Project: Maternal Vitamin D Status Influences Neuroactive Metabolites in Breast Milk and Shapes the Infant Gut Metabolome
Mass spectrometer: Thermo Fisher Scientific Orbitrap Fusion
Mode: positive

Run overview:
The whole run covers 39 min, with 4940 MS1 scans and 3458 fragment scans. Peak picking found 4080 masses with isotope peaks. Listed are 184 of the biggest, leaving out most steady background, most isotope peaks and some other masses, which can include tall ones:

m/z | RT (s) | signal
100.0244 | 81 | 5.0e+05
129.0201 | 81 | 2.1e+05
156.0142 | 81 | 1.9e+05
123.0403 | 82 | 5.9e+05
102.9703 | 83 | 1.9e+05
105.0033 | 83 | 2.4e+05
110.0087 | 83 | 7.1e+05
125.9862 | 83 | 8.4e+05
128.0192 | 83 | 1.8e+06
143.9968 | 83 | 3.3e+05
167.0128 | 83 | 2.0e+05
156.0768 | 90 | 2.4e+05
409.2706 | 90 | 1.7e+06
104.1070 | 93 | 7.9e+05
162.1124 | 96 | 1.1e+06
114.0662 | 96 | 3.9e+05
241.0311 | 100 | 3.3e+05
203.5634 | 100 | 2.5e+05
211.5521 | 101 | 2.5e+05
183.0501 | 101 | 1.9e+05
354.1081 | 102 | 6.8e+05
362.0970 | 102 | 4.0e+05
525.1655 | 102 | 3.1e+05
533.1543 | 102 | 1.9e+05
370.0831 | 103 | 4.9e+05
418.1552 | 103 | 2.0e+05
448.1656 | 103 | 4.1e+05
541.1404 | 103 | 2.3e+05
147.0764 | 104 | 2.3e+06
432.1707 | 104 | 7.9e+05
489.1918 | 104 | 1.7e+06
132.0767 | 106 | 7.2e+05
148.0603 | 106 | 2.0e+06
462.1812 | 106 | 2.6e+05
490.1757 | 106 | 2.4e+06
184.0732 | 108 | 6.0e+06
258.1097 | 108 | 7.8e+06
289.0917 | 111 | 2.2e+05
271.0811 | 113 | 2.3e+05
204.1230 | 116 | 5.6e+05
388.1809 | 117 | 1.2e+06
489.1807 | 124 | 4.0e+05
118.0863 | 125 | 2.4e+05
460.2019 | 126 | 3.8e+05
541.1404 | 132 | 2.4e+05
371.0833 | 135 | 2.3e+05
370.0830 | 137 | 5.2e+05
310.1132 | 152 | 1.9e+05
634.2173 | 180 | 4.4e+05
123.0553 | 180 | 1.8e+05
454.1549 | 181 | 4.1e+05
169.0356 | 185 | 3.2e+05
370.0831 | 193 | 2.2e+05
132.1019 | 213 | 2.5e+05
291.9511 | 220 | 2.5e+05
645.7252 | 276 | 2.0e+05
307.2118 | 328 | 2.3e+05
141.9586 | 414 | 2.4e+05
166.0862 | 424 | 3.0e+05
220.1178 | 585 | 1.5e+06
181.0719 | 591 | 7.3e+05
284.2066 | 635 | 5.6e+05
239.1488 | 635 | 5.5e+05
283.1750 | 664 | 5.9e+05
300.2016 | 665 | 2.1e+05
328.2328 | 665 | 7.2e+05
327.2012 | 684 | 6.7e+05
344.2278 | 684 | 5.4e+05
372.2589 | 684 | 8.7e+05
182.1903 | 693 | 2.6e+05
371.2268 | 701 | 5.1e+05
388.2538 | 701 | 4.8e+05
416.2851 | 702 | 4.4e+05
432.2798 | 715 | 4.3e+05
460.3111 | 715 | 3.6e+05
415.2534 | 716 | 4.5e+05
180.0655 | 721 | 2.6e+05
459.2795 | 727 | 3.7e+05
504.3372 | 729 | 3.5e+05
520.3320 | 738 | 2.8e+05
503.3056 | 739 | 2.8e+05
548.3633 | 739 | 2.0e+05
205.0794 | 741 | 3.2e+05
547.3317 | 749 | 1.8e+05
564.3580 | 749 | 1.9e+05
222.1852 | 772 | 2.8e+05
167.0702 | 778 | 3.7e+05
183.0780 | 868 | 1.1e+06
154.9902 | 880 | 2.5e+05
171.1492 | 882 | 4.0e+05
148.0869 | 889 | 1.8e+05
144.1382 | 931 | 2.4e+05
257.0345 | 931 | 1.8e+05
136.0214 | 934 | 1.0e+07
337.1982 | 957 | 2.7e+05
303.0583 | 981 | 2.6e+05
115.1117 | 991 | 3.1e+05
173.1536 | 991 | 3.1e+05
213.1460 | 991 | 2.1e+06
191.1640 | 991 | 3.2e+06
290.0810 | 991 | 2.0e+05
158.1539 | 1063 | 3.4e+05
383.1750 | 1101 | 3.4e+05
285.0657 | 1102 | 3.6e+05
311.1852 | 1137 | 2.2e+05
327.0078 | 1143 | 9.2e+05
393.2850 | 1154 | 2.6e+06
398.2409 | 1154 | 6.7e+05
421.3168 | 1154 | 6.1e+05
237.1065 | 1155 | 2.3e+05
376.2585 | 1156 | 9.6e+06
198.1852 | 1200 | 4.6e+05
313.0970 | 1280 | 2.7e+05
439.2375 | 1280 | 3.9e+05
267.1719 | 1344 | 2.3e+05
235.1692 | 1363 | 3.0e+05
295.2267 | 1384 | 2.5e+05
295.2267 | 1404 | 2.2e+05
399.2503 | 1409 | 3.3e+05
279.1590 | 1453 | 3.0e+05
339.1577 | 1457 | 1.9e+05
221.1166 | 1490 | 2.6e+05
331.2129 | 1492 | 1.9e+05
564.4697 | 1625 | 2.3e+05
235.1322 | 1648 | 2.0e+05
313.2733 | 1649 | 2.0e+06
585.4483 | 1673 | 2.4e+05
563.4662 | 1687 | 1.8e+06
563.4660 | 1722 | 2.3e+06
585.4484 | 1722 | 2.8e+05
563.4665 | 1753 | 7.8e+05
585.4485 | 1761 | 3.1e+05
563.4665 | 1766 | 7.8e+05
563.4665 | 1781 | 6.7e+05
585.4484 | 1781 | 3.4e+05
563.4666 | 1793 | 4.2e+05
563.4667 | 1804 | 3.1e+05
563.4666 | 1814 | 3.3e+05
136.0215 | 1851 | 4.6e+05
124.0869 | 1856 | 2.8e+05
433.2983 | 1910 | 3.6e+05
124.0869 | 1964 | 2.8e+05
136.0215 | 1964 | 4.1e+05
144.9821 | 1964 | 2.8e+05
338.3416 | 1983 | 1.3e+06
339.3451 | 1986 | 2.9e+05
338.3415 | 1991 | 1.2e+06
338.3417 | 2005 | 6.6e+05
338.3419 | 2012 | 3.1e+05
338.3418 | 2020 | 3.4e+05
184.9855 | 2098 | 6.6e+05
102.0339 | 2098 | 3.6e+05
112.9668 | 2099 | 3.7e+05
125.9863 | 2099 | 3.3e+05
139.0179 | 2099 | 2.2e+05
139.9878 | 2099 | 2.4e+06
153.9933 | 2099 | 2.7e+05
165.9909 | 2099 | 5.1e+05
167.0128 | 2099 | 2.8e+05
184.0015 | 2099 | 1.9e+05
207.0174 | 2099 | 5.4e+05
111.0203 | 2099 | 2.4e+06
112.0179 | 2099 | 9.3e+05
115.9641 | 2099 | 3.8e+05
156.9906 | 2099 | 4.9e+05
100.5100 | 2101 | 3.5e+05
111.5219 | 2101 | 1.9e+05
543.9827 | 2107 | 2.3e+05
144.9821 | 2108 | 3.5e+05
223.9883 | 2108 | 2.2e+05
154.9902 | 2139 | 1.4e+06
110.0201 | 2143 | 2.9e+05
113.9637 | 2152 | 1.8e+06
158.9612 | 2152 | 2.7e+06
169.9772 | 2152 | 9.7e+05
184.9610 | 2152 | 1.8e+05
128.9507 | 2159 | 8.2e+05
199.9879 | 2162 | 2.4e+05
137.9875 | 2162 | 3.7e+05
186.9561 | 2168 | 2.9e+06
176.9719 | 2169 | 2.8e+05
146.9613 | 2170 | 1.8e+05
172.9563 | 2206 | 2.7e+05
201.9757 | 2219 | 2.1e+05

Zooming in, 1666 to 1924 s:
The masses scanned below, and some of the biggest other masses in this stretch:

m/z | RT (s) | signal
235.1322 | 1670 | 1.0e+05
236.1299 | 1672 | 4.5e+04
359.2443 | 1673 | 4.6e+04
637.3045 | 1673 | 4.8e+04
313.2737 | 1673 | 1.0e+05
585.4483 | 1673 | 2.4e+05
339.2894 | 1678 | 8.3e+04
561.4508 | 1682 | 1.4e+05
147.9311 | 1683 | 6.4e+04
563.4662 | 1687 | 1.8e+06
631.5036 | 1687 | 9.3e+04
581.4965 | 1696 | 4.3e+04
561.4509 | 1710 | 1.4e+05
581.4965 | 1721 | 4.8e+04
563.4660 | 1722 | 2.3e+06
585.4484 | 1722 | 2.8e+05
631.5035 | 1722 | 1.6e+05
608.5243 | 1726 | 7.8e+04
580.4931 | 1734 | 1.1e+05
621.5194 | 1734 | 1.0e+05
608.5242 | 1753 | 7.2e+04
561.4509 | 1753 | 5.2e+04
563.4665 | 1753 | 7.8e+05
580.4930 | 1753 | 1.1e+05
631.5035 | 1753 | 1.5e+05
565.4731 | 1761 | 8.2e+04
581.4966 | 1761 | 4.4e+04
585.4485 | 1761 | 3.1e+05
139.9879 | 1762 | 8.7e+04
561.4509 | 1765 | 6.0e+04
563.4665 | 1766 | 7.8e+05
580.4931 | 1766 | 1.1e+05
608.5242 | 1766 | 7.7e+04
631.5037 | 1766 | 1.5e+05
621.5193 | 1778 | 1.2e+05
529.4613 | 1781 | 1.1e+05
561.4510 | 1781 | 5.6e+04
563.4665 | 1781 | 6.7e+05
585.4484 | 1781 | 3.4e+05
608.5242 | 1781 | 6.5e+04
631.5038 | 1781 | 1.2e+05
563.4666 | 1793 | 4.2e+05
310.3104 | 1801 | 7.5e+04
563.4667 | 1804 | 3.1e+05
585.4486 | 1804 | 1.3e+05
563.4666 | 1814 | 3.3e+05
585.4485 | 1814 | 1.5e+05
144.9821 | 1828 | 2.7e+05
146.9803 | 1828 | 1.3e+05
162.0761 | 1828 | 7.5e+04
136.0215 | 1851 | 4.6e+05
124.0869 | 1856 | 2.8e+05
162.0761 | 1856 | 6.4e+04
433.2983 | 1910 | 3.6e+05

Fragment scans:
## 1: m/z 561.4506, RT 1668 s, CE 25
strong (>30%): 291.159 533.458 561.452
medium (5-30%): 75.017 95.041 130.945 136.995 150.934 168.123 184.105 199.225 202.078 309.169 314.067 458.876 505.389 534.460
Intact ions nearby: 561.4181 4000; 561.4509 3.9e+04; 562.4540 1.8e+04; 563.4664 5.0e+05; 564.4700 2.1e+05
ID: Losses from the precursor: CO to 533.458, C4H8 to 505.389. Formula: undetermined. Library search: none.

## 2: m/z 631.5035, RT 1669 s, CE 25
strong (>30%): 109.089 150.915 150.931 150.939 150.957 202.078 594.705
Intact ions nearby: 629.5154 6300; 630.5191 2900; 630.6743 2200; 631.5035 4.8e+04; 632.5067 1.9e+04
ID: Likely inorganic or metal-containing ion. Confidence 0.65.

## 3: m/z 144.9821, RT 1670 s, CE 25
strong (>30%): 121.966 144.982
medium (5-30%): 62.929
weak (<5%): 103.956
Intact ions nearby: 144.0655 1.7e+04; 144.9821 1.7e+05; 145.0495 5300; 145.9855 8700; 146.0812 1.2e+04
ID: Likely inorganic or metal-containing ion. Confidence 0.80.

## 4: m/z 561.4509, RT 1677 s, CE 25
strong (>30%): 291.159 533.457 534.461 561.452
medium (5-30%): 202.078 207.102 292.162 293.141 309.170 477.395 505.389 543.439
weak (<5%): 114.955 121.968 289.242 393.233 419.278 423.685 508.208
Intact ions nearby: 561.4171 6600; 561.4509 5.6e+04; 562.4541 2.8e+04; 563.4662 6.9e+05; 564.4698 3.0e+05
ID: C35H61O5+; most likely C35H60O5 as [M+H]+. No structure assigned. Confidence 0.70.
Peaks: m/z 561.452 C35H61O5+ precursor; m/z 543.439 C35H59O4+; m/z 533.457 C34H61O4+; m/z 505.389 C31H53O5+; m/z 477.395 C30H53O4+; m/z 419.278 C25H39O5+; m/z 309.170 C17H25O5+; m/z 291.159 C17H23O4+; m/z 207.102 C12H15O3+

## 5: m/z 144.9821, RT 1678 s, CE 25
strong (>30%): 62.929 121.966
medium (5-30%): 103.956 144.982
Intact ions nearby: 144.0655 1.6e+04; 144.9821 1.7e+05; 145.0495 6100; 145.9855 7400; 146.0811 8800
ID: Likely inorganic or metal-containing ion. Confidence 0.80.

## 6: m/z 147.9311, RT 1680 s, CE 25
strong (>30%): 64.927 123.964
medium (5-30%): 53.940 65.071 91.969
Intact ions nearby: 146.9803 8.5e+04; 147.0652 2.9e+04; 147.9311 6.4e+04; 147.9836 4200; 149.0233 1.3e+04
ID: Likely inorganic or metal-containing ion. Confidence 0.65.

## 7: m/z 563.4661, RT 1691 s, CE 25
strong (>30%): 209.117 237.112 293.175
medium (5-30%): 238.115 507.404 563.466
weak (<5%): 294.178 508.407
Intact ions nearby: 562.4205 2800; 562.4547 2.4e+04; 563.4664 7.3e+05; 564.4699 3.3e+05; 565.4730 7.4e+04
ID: Tentative composition C35H63O5+. Confidence 0.52.
Peaks: m/z 563.466 C35H63O5+ precursor; m/z 507.404 C31H55O5+; m/z 293.175 C17H25O4+; m/z 237.112 C13H17O4+; m/z 209.117 C12H17O3+

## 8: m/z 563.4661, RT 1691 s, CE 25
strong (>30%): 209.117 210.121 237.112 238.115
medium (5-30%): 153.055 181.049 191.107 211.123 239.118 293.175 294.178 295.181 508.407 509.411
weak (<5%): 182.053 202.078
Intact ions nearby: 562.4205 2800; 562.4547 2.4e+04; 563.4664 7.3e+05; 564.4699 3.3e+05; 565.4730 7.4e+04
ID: Tentative composition C35H63O5+. This spectrum alone may not be enough to confirm it. Confidence 0.73.
Peaks: m/z 293.175 C17H25O4+; m/z 237.112 C13H17O4+; m/z 209.117 C12H17O3+; m/z 191.107 C12H15O2+; m/z 181.049 C9H9O4+; m/z 153.055 C8H9O3+

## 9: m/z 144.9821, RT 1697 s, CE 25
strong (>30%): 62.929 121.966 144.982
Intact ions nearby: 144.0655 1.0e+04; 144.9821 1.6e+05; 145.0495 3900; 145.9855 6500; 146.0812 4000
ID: Likely inorganic or metal-containing ion. Confidence 0.80.

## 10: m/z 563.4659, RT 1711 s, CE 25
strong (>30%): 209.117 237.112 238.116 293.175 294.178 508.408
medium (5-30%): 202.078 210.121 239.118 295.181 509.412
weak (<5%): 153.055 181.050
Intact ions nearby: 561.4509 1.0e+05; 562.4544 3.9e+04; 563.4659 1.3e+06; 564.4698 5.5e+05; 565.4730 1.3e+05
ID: Tentative composition C35H63O5+. Another ion of the same compound would help confirm this.

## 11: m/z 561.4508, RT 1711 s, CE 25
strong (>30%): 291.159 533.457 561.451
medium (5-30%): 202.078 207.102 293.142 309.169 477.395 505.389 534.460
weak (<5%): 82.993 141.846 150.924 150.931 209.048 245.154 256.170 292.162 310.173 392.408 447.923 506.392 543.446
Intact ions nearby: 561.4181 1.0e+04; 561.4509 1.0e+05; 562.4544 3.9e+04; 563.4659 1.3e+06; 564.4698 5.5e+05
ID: Tentative composition C35H61O5+. Confidence 0.71.
Peaks: m/z 561.451 C35H61O5+ precursor; m/z 533.457 C34H61O4+; m/z 505.389 C31H53O5+; m/z 477.395 C30H53O4+; m/z 309.169 C17H25O5+; m/z 291.159 C17H23O4+; m/z 245.154 C16H21O2+; m/z 207.102 C12H15O3+

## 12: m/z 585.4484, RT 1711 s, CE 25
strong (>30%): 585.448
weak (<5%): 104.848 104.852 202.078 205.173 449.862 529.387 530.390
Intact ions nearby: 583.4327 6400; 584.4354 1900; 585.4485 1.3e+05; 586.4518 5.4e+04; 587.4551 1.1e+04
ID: Ion formula C35H62NaO5+; adduct and structure open. Another ion of the same compound would help confirm this.

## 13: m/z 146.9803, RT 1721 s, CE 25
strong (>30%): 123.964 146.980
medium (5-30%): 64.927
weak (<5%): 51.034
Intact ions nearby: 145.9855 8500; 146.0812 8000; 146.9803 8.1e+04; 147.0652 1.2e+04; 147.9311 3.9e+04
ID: Likely inorganic or metal-containing ion. This scan alone may not settle the call. Confidence 0.78.

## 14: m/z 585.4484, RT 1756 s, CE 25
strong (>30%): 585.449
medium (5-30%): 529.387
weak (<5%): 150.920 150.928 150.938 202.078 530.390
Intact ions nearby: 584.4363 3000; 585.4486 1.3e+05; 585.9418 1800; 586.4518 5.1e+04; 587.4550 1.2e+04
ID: C35H62NaO5+; most likely C35H62O5 as [M+Na]+. No structure assigned. Another ion of the same compound would help confirm this. Confidence 0.79.
Peaks: m/z 585.449 C35H62NaO5+ precursor; m/z 529.387 C31H54NaO5+

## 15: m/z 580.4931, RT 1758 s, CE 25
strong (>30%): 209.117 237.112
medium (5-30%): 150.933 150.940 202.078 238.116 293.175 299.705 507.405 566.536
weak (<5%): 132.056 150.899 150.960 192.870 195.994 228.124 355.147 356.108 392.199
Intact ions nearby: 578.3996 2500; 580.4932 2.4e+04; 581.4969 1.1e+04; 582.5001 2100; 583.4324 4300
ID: C35H66NO5+; most likely C35H62O5 as [M+NH4]+. No structure assigned. Confidence 0.80.
Peaks: m/z 507.405 C31H55O5+; m/z 293.175 C17H25O4+; m/z 237.112 C13H17O4+; m/z 228.124 C11H18NO4+; m/z 209.117 C12H17O3+

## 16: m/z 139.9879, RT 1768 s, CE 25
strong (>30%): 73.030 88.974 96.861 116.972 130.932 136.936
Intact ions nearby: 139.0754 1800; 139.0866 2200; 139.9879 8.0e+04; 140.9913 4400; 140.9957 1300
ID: Likely inorganic or metal-containing ion. Confidence 0.65.

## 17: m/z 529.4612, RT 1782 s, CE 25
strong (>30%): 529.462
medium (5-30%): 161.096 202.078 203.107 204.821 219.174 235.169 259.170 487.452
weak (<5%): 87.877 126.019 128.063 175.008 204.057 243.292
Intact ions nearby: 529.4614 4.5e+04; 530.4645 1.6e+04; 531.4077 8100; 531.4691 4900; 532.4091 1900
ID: Losses from the precursor: C2H2O to 487.452. Low-mass fragments fit 126.019 C5H4NO3+. Formula: undetermined. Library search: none.

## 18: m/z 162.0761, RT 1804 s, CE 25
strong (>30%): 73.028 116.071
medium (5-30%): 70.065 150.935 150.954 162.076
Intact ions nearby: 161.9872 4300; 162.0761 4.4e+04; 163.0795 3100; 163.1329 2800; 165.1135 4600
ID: Ion formula C6H12NO4+; adduct and structure open. Confidence 0.99.
Peaks: m/z 162.076 C6H12NO4+ precursor; m/z 116.071 C5H10NO2+; m/z 73.028 C3H5O2+; m/z 70.065 C4H8N+

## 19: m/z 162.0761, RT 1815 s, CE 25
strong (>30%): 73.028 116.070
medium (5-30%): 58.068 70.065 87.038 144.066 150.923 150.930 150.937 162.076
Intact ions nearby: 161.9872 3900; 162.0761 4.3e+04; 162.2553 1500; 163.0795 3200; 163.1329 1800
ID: Ion formula C6H12NO4+; adduct and structure open. Confidence 0.99.
Peaks: m/z 162.076 C6H12NO4+ precursor; m/z 144.066 C6H10NO3+; m/z 116.070 C5H10NO2+; m/z 73.028 C3H5O2+; m/z 70.065 C4H8N+

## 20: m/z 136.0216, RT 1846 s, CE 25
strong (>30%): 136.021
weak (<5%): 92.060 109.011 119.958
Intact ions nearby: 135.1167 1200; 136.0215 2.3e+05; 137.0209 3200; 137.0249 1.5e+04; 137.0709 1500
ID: Ion formula C7H6NS+; adduct and structure open. Confidence 0.92.
Peaks: m/z 136.021 C7H6NS+ precursor; m/z 109.011 C6H5S+

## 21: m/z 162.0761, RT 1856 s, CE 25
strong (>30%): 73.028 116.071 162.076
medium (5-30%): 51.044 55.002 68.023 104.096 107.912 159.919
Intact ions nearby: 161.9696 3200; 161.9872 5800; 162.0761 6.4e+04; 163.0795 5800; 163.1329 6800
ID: Ion formula C6H12NO4+; adduct and structure open. Confidence 1.00.
Peaks: m/z 162.076 C6H12NO4+ precursor; m/z 116.071 C5H10NO2+; m/z 73.028 C3H5O2+

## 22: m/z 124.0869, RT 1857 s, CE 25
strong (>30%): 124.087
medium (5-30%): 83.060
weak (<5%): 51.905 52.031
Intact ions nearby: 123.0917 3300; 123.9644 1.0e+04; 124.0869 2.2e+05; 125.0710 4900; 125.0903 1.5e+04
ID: Ion formula C6H10N3+; adduct and structure open. Confidence 0.95.
Peaks: m/z 124.087 C6H10N3+ precursor; m/z 83.060 C4H7N2+

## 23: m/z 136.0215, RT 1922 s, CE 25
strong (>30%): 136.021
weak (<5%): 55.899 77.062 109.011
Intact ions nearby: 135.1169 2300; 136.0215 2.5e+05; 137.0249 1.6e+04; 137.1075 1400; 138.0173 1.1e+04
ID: Ion formula C7H6NS+; adduct and structure open. Confidence 0.92.
Peaks: m/z 136.021 C7H6NS+ precursor; m/z 109.011 C6H5S+

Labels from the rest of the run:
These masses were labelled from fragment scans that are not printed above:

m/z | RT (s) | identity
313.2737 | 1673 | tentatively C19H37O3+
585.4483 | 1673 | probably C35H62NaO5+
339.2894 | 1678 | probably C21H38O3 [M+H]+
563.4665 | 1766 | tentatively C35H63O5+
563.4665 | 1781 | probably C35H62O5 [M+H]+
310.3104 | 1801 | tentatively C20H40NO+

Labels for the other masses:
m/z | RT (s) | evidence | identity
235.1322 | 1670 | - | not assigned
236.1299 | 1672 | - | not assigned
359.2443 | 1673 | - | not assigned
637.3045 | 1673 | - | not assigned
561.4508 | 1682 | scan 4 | probably C35H60O5 [M+H]+
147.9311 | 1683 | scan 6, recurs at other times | probably an inorganic or metal-containing ion (perhaps background, or a peak's tail)
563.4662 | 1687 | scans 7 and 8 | tentatively C35H63O5+
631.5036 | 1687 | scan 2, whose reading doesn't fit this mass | not assigned
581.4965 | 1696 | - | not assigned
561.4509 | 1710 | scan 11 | tentatively C35H61O5+
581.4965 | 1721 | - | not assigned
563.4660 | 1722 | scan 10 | tentatively C35H63O5+
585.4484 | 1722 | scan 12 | probably C35H62NaO5+
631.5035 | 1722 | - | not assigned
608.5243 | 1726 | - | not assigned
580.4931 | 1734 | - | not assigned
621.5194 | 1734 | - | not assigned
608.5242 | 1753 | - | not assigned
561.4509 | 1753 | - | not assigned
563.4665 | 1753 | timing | probably [M+H]+ of the molecule that gives 580.4930 (C35H62O5)
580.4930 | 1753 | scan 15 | probably C35H62O5 [M+NH4]+
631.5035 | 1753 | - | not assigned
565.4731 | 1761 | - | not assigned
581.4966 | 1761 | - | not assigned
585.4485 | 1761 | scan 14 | probably C35H62O5 [M+Na]+
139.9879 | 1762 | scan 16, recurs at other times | probably an inorganic or metal-containing ion (perhaps background, or a peak's tail)
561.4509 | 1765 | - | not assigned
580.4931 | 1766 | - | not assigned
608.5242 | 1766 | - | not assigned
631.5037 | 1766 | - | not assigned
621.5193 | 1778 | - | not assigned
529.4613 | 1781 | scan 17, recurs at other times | not assigned (perhaps background, or a peak's tail)
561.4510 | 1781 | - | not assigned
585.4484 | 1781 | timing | probably [M+Na]+ of the molecule that gives 563.4665 (C35H62O5)
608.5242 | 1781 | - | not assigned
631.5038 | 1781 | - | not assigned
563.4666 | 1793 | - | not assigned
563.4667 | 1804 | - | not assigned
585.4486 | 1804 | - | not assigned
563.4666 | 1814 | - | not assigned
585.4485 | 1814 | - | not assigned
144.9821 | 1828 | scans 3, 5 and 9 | probably an inorganic or metal-containing ion
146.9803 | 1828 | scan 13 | probably an inorganic or metal-containing ion
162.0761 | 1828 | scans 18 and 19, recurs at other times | C6H12NO4+ (perhaps background, or a peak's tail)
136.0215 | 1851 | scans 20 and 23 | C7H6NS+
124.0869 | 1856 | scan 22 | C6H10N3+
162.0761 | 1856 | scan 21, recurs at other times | C6H12NO4+ (perhaps background, or a peak's tail)
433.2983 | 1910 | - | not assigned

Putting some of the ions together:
- At 1753 s, 2 masses probably come from one molecule, C35H62O5: 580.4930 [M+NH4]+ and 563.4665 [M+H]+.
- At 1781 s, 2 masses probably come from one molecule, C35H62O5: 563.4665 [M+H]+ and 585.4484 [M+Na]+.